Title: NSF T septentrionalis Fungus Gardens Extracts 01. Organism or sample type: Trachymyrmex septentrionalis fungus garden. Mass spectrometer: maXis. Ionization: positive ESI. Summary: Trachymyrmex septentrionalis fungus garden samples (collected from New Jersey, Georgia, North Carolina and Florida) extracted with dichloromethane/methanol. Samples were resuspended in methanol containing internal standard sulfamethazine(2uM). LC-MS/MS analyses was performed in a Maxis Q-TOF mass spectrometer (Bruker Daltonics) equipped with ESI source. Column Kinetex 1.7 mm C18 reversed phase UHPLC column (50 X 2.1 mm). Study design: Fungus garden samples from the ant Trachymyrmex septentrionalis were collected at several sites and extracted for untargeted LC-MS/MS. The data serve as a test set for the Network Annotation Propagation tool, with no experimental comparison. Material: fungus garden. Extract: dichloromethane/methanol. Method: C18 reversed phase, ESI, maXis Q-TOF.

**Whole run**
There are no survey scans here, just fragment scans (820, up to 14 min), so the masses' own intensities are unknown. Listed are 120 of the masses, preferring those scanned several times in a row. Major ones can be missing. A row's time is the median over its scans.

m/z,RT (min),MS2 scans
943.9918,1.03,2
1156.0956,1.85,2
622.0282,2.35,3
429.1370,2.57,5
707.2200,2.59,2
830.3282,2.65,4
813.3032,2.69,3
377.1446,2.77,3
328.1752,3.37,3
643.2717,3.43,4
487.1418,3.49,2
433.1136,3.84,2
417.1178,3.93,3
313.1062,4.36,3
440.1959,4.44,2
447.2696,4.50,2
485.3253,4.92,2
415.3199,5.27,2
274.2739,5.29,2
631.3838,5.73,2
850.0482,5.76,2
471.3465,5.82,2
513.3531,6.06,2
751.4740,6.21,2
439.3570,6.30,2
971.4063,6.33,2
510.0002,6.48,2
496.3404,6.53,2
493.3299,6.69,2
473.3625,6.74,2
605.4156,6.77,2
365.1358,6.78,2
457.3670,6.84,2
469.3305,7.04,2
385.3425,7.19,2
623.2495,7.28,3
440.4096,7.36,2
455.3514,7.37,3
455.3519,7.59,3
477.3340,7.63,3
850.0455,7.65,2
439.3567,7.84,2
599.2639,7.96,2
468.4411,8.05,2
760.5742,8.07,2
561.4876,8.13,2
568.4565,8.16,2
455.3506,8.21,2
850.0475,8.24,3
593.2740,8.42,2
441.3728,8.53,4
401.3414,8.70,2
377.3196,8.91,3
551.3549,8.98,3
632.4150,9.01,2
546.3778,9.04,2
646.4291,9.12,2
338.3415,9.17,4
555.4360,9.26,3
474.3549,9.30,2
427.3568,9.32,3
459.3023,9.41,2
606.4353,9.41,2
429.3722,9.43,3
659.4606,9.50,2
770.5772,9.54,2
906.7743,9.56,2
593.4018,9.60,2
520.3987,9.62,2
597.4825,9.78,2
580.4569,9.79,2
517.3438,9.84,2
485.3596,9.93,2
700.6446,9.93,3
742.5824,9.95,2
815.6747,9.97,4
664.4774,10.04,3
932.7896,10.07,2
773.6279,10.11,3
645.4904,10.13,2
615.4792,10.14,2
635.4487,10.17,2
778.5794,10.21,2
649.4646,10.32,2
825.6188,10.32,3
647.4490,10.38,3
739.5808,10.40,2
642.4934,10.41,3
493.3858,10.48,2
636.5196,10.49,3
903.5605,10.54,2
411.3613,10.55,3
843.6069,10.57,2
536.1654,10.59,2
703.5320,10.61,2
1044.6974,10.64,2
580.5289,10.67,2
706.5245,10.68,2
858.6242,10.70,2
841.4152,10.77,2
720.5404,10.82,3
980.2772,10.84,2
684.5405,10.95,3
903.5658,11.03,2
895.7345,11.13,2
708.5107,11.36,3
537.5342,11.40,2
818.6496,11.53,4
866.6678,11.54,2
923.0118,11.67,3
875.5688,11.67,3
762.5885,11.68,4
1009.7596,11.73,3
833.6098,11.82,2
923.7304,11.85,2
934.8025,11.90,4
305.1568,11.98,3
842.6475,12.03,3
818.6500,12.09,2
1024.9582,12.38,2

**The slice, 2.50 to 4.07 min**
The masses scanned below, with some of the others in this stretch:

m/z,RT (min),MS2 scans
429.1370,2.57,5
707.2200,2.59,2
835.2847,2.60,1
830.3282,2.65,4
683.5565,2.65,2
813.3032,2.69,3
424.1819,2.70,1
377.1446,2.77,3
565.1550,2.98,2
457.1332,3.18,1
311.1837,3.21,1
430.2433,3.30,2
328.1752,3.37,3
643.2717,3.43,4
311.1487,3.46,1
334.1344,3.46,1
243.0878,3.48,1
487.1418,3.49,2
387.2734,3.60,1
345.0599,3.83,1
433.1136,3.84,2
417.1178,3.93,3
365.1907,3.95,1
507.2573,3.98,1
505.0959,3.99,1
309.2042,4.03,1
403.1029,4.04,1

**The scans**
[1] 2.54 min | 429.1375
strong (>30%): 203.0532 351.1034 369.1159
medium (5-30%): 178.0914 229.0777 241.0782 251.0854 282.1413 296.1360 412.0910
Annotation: Ion formula probably C17H26NaO11+.

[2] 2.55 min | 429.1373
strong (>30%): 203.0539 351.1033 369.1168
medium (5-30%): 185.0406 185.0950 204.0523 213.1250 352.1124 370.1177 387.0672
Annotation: [M+Na]+ of C17H26O11; a weak lead is 8-O-acetylharpagide, CC(=O)OC1(C)CC(O)C2(O)C=COC(OC3OC(CO)C(O)C(O)C3O)C12 or something close to it. Likely class: Prenol lipids.
Chance of each structure for C17H26O11 [M+Na]+:
- 8-O-acetylharpagide, CC(=O)OC1(C)CC(O)C2(O)C=COC(OC3OC(CO)C(O)C(O)C3O)C12 (35%)
- not listed (65%)
Peak formulas, by exact mass:
- 352.1124: C15H21NaO8+•
- 351.1033: C15H20NaO8+ (loss of C2H6O3)
- 213.1250: C13H18NaO+
- 203.0539: C8H11O6+
- 185.0950: C13H13O+

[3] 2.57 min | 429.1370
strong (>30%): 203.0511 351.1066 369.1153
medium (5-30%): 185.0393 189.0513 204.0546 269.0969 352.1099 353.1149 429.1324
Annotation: Composition C17H26NaO11+; not identified further. This scan alone may not settle the call.
Peak formulas, by exact mass:
- 429.1324: C17H26NaO11+ (precursor)
- 369.1153: C15H22NaO9+ (loss of C2H4O2)
- 351.1066: C17H19O8+
- 189.0513: C9H10NaO3+

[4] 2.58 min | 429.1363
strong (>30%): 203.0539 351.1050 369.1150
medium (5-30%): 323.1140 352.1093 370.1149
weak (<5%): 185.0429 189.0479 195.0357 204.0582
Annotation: Composition C17H26NaO11+; not identified further. This scan alone may not settle the call.
Peak formulas, by exact mass:
- 369.1150: C15H22NaO9+ (loss of C2H4O2)
- 351.1050: C15H20NaO8+ (loss of C2H6O3)
- 203.0539: C8H11O6+

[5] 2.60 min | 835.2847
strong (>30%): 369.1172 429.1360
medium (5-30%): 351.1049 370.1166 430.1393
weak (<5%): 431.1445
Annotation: Appears at about the same time as scan 2, and the two masses fit one molecule, C17H26O11, as [M+Na]+ there and [2M+Na]+ here. That would make the ion C34H52NaO22+.
Peak formulas, by exact mass:
- 429.1360: C17H26NaO11+
- 369.1172: C17H21O9+
- 351.1049: C15H20NaO8+

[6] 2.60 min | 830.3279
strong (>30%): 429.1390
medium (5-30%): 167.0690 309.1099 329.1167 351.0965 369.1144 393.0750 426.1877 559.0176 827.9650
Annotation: Elutes with scan 2, and the two masses fit one molecule, C17H26O11, as [M+Na]+ there and [2M+NH4]+ here. That would make the ion C34H56NO22+.
Peak formulas, by exact mass:
- 429.1390: C19H25O11+
- 426.1877: C21H30O9+•
- 393.0750: C25H13O5+
- 369.1144: C27H15NO+•
- 329.1167: C22H17O3+

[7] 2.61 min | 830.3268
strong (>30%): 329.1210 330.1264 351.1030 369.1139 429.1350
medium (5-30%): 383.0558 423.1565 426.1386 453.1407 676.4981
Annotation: Comes out with scan 2, and together they fit one molecule, C17H26O11, as [M+Na]+ there and [2M+NH4]+ here. The ion is then C34H56NO22+.
Peak formulas, by exact mass:
- 429.1350: C29H19NO3+•
- 426.1386: C19H24NO10+
- 369.1139: C27H15NO+•
- 330.1264: C25H16N+
- 329.1210: C25H15N+•

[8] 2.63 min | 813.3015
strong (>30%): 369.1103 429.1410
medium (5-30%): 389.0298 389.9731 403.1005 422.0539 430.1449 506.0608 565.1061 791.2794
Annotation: Composition C34H53O22+; not identified further. Another ion of the same compound would help confirm this.

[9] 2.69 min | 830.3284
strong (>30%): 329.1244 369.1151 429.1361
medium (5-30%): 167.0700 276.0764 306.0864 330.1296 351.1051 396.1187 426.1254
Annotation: Elutes with scan 2, and the two masses fit one molecule, C17H26O11, as [M+Na]+ there and [2M+NH4]+ here. [2M+NH4]+ of C17H26O11; a weak lead is 8-O-acetylharpagide, CC(=O)OC1(C)CC(O)C2(O)C=COC(OC3OC(CO)C(O)C(O)C3O)C12 or something close to it. Likely class: Prenol lipids. Another ion of the same compound would help confirm this.
Peak formulas, by exact mass:
- 429.1361: C29H19NO3+•
- 396.1187: C22H20O7+•
- 369.1151: C27H15NO+•
- 329.1244: C18H19NO5+•
- 167.0700: C9H11O3+

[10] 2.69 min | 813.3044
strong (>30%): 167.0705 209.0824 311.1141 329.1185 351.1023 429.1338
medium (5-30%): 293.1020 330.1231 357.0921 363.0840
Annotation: Ion formula probably C34H53O22+. Another ion of the same compound would help confirm this.
Peak formulas, by exact mass:
- 429.1338: C26H21O6+
- 351.1023: C24H15O3+
- 329.1185: C22H17O3+
- 293.1020: C15H17O6+
- 167.0705: C9H11O3+

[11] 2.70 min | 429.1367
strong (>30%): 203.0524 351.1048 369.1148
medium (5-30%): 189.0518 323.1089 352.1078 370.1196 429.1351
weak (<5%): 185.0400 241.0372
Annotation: Putatively 8-O-acetylharpagide (C17H26O11, [M+Na]+): CC(=O)OC1(C)CC(O)C2(O)C=COC(OC3OC(CO)C(O)C(O)C3O)C12 No standard was run, so an isomer is possible.
Peak formulas, by exact mass:
- 429.1351: C17H26NaO11+ (precursor)
- 369.1148: C15H22NaO9+ (loss of C2H4O2)
- 351.1048: C15H20NaO8+ (loss of C2H6O3)
- 203.0524: C6H12NaO6+
- 189.0518: C9H10NaO3+

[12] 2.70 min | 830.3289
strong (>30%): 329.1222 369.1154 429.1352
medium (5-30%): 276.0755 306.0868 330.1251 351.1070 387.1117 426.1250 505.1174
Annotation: Appears at about the same time as scan 11, and together they fit one molecule, C17H26O11, as [M+Na]+ there and [2M+NH4]+ here. [2M+NH4]+ of C17H26O11; a weak lead is 8-O-acetylharpagide, CC(=O)OC1(C)CC(O)C2(O)C=COC(OC3OC(CO)C(O)C(O)C3O)C12 or something close to it. Likely class: Prenol lipids. Another ion of the same compound would help confirm this.
Peak formulas, by exact mass:
- 505.1174: C20H25O15+
- 429.1352: C29H19NO3+•
- 426.1250: C15H24NO13+
- 387.1117: C13H23O13+
- 369.1154: C27H15NO+•
- 351.1070: C17H19O8+
- 329.1222: C15H21O8+

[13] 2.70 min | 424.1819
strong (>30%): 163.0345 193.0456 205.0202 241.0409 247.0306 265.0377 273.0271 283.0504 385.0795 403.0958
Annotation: Composition C17H30NO11+; not identified further. Another ion of the same compound would help confirm this. Much of the strong signal is not assigned to this ion.

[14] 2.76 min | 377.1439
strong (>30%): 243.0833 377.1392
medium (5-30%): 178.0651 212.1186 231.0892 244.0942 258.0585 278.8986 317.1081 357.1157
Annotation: Composition C17H21N4O6+; not identified further. This scan alone may not settle the call.

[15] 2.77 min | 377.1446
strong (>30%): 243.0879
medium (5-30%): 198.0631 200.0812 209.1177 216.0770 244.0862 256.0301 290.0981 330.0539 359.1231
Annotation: Tentatively Riboflavin, Cc1cc2nc3c(=O)[nH]c(=O)nc-3n(CC(O)C(O)C(O)CO)c2cc1C (C17H20N4O6, [M+H]+).
Chance of each structure for C17H20N4O6 [M+H]+:
- Riboflavin, Cc1cc2nc3c(=O)[nH]c(=O)nc-3n(CC(O)C(O)C(O)CO)c2cc1C (56%)
- Cc1ccc2c(nc3c(=O)[nH]c(=O)nc-3n2CC(O)C(O)C(O)CO)c1C (6%)
- Cc1cc2nc3c(=O)n(O)c(=O)nc-3n(CC(O)C(O)CCO)c2cc1C (in silico) (4%)
- not listed (34%)
Peak formulas, by exact mass:
- 244.0862: C16H10N3+
- 243.0879: C12H11N4O2+
- 216.0770: C11H10N3O2+
- 209.1177: C12H17O3+
- 200.0812: C11H10N3O+

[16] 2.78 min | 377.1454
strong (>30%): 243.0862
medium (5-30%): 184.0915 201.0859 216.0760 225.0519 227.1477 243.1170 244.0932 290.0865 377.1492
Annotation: Tentatively Riboflavin, Cc1cc2nc3c(=O)[nH]c(=O)nc-3n(CC(O)C(O)C(O)CO)c2cc1C (C17H20N4O6, [M+H]+).
Chance of each structure for C17H20N4O6 [M+H]+:
- Riboflavin, Cc1cc2nc3c(=O)[nH]c(=O)nc-3n(CC(O)C(O)C(O)CO)c2cc1C (62%)
- Cc1ccc2c(nc3c(=O)[nH]c(=O)nc-3n2CC(O)C(O)C(O)CO)c1C (11%)
- not listed (27%)
Peak formulas, by exact mass:
- 377.1492: C17H21N4O6+ (precursor)
- 244.0932: C9H14N3O5+
- 243.0862: C11H15O6+
- 216.0760: C11H10N3O2+
- 201.0859: C8H13N2O4+

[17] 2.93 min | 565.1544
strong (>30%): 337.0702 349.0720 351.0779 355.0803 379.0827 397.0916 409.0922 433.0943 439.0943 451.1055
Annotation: Composition C26H29O14+; not identified further.

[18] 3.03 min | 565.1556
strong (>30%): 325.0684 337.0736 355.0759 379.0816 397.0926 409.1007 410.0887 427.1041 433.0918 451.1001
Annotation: Composition C26H29O14+; not identified further.

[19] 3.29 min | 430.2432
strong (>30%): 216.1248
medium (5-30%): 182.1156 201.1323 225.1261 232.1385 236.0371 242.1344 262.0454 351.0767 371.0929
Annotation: Ion formula probably C21H36NO8+. This scan alone may not settle the call.

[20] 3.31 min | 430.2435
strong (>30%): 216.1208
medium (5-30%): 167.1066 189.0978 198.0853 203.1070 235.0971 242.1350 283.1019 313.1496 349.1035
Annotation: Ion formula probably C21H36NO8+. This scan alone may not settle the call. Much of the strong signal is not assigned to this ion.

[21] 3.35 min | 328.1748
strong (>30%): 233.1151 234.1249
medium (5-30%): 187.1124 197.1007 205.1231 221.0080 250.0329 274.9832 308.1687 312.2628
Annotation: Ion formula probably C16H26NO6+.

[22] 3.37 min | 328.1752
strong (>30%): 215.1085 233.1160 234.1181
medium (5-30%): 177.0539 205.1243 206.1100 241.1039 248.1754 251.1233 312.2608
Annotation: Ion formula probably C16H26NO6+.

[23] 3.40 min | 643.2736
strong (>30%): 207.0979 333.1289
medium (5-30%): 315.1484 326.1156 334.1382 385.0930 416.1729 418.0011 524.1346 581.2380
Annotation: Ion formula probably C32H44NaO12+. This scan alone may not settle the call.
Peak formulas, by exact mass:
- 385.0930: C20H17O8+
- 334.1382: C16H23NaO6+•
- 333.1289: C16H22NaO6+

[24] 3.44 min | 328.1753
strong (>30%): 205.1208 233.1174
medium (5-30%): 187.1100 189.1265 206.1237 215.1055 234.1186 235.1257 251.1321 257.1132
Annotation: Likely formula C16H22O6 ([M+NH4]+, ion C16H26NO6+).
Peak formulas, by exact mass:
- 233.1174: C14H17O3+
- 215.1055: C14H15O2+
- 189.1265: C13H17O+

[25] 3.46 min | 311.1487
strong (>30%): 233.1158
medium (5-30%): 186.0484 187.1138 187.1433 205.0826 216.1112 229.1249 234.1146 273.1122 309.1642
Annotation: Composition C16H23O6+; not identified further. Much of the strong signal is not assigned to this ion.

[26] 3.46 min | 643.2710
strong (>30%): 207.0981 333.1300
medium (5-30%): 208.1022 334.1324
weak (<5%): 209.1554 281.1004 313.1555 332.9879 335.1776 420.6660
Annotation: Elutes with scan 24, and the two masses fit one molecule, C16H22O6, as [M+NH4]+ there and [2M+Na]+ here. So this ion is probably C32H44NaO12+.
Peak formulas, by exact mass:
- 333.1300: C16H22NaO6+
- 207.0981: C10H16NaO3+

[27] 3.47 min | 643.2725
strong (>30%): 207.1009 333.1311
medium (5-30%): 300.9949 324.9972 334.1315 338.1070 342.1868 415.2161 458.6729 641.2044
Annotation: Comes out with scan 24, and the two masses fit one molecule, C16H22O6, as [M+NH4]+ there and [2M+Na]+ here. So this ion is probably C32H44NaO12+.
Peak formulas, by exact mass:
- 415.2161: C17H35O11+
- 333.1311: C16H22NaO6+
- 207.1009: C12H15O3+

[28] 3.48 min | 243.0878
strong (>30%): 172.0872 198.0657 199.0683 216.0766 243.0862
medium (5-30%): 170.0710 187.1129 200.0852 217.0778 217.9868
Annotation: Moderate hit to lumichrome, c12nc3cc(C)c(C)cc3nc1[nH]c(=O)[nH]c2=O; C12H10N4O2 as [M+H]+. The formula is firmer than the structure. Class: Organoheterocyclic compounds > Pteridines and derivatives.
Peak formulas, by exact mass:
- 243.0862: C12H11N4O2+ (precursor)
- 216.0766: C11H10N3O2+ (loss of HCN)
- 198.0657: C11H8N3O+ (loss of CH3NO)
- 172.0872: C10H10N3+ (loss of C2HNO2)
- 170.0710: C10H8N3+ (loss of C2H3NO2)

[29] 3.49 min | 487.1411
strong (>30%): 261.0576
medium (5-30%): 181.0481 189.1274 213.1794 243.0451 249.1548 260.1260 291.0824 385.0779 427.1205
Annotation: Ion formula probably C19H28NaO13+.
Peak formulas, by exact mass:
- 427.1205: C17H24NaO11+ (loss of C2H4O2)
- 385.0779: C16H17O11+
- 291.0824: C13H16NaO6+
- 261.0576: C8H14NaO8+
- 189.1274: C13H17O+

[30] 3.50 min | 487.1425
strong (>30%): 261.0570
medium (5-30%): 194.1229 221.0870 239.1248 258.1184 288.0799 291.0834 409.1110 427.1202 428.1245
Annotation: Likely formula C19H28O13 ([M+Na]+, ion C19H28NaO13+). This scan alone may not settle the call.
Peak formulas, by exact mass:
- 427.1202: C17H24NaO11+ (loss of C2H4O2)
- 291.0834: C13H16NaO6+
- 261.0570: C8H14NaO8+
- 239.1248: C11H20NaO4+

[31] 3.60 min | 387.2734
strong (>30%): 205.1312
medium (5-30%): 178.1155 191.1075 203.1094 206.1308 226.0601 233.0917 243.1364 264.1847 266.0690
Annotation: Composition C20H36N4NaO2+; not identified further. This scan alone may not settle the call.
Peak formulas, by exact mass:
- 243.1364: C14H20NaO2+
- 206.1308: C13H18O2+•
- 205.1312: C10H18N2NaO+

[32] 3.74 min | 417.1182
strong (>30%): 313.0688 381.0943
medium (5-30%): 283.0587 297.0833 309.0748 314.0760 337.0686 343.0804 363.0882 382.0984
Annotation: Likely formula C21H20O9 ([M+H]+, ion C21H21O9+).

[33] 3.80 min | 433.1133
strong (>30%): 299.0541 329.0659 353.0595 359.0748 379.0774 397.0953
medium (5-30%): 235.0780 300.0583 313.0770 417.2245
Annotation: Composition C21H21O10+; not identified further.

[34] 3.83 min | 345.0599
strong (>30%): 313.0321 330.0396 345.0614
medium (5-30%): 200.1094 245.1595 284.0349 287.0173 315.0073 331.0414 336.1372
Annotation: Ion formula probably C17H13O8+. Much of the strong signal is not assigned to this ion.

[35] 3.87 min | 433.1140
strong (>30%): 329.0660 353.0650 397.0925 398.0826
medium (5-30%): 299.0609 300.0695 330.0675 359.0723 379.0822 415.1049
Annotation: Ion formula probably C21H21O10+.
Peak formulas, by exact mass:
- 397.0925: C21H17O8+ (loss of 2 H2O)
- 379.0822: C21H15O7+ (loss of 3 H2O)
- 353.0650: C19H13O7+
- 329.0660: C17H13O7+

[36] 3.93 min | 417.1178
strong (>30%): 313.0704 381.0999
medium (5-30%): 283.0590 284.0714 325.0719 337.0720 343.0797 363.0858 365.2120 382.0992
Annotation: Likely formula C21H20O9 ([M+H]+, ion C21H21O9+).
Peak formulas, by exact mass:
- 363.0858: C21H15O6+ (loss of 3 H2O)
- 343.0797: C18H15O7+ (loss of C3H6O2)
- 337.0720: C19H13O6+
- 325.0719: C18H13O6+ (loss of C3H8O3)
- 313.0704: C17H13O6+
- 283.0590: C16H11O5+

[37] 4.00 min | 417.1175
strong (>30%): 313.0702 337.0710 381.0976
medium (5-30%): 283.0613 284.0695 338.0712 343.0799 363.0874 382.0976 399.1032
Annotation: [M+H]+ of C21H20O9; a weak lead is CC1OC(c2c(O)cc(O)c3c(=O)cc(-c4ccc(O)cc4)oc23)C(O)C(O)C1O or something close to it. Likely class: Flavonoids.
Chance of each structure for C21H20O9 [M+H]+:
- CC1OC(c2c(O)cc(O)c3c(=O)cc(-c4ccc(O)cc4)oc23)C(O)C(O)C1O (28%)
- not listed (72%)
Peak formulas, by exact mass:
- 381.0976: C21H17O7+ (loss of 2 H2O)
- 363.0874: C21H15O6+ (loss of 3 H2O)
- 343.0799: C18H15O7+ (loss of C3H6O2)
- 337.0710: C19H13O6+
- 313.0702: C17H13O6+

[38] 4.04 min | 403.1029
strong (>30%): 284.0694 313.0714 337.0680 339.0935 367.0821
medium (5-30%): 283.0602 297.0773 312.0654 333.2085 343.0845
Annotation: Ion formula probably C20H19O9+.

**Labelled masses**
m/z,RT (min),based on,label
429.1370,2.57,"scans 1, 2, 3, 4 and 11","putatively 8-O-acetylharpagide or an isomer, C17H26O11 [M+Na]+"
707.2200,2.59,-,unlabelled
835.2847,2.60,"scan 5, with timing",probably [2M+Na]+ of the molecule that gives 429.1370 (putatively 8-O-acetylharpagide or an isomer)
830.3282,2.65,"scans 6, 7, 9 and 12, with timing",probably [2M+NH4]+ of the molecule that gives 429.1370 (putatively 8-O-acetylharpagide or an isomer)
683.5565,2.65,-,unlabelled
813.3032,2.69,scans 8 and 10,probably C34H53O22+
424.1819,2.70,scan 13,probably C17H30NO11+ (the spectrum may be mixed)
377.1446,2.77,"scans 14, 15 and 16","tentatively Riboflavin, C17H20N4O6 [M+H]+"
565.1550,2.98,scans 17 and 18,probably C26H29O14+
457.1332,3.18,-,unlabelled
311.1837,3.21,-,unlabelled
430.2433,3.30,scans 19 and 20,tentatively C21H36NO8+
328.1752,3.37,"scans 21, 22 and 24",probably C16H22O6 [M+NH4]+
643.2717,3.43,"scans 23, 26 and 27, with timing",probably [2M+Na]+ of the molecule that gives 328.1752 (C16H22O6)
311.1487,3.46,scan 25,probably C16H23O6+ (the spectrum may be mixed)
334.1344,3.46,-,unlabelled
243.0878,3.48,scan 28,"tentatively lumichrome or an isomer, C12H10N4O2 [M+H]+"
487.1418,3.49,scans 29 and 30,probably C19H28O13 [M+Na]+
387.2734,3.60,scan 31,probably C20H36N4NaO2+
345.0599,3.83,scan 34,tentatively C17H13O8+ (the spectrum may be mixed)
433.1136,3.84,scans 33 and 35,probably C21H21O10+
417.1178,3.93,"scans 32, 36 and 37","tentatively CC1OC(c2c(O)cc(O)c3c(=O)cc(-c4ccc(O)cc4)oc23)C(O)C(O)C1O or an isomer, C21H20O9 [M+H]+"
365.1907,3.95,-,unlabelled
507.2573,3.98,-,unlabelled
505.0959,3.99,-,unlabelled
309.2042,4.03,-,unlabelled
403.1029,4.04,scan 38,tentatively C20H19O9+

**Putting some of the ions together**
- At 2.57 min, 3 masses probably come from one molecule, putatively 8-O-acetylharpagide or an isomer (C17H26O11): 429.1370 [M+Na]+, 835.2847 [2M+Na]+ and 830.3282 [2M+NH4]+.
- At 3.37 min, 2 masses probably come from one molecule, C16H22O6: 328.1752 [M+NH4]+ and 643.2717 [2M+Na]+.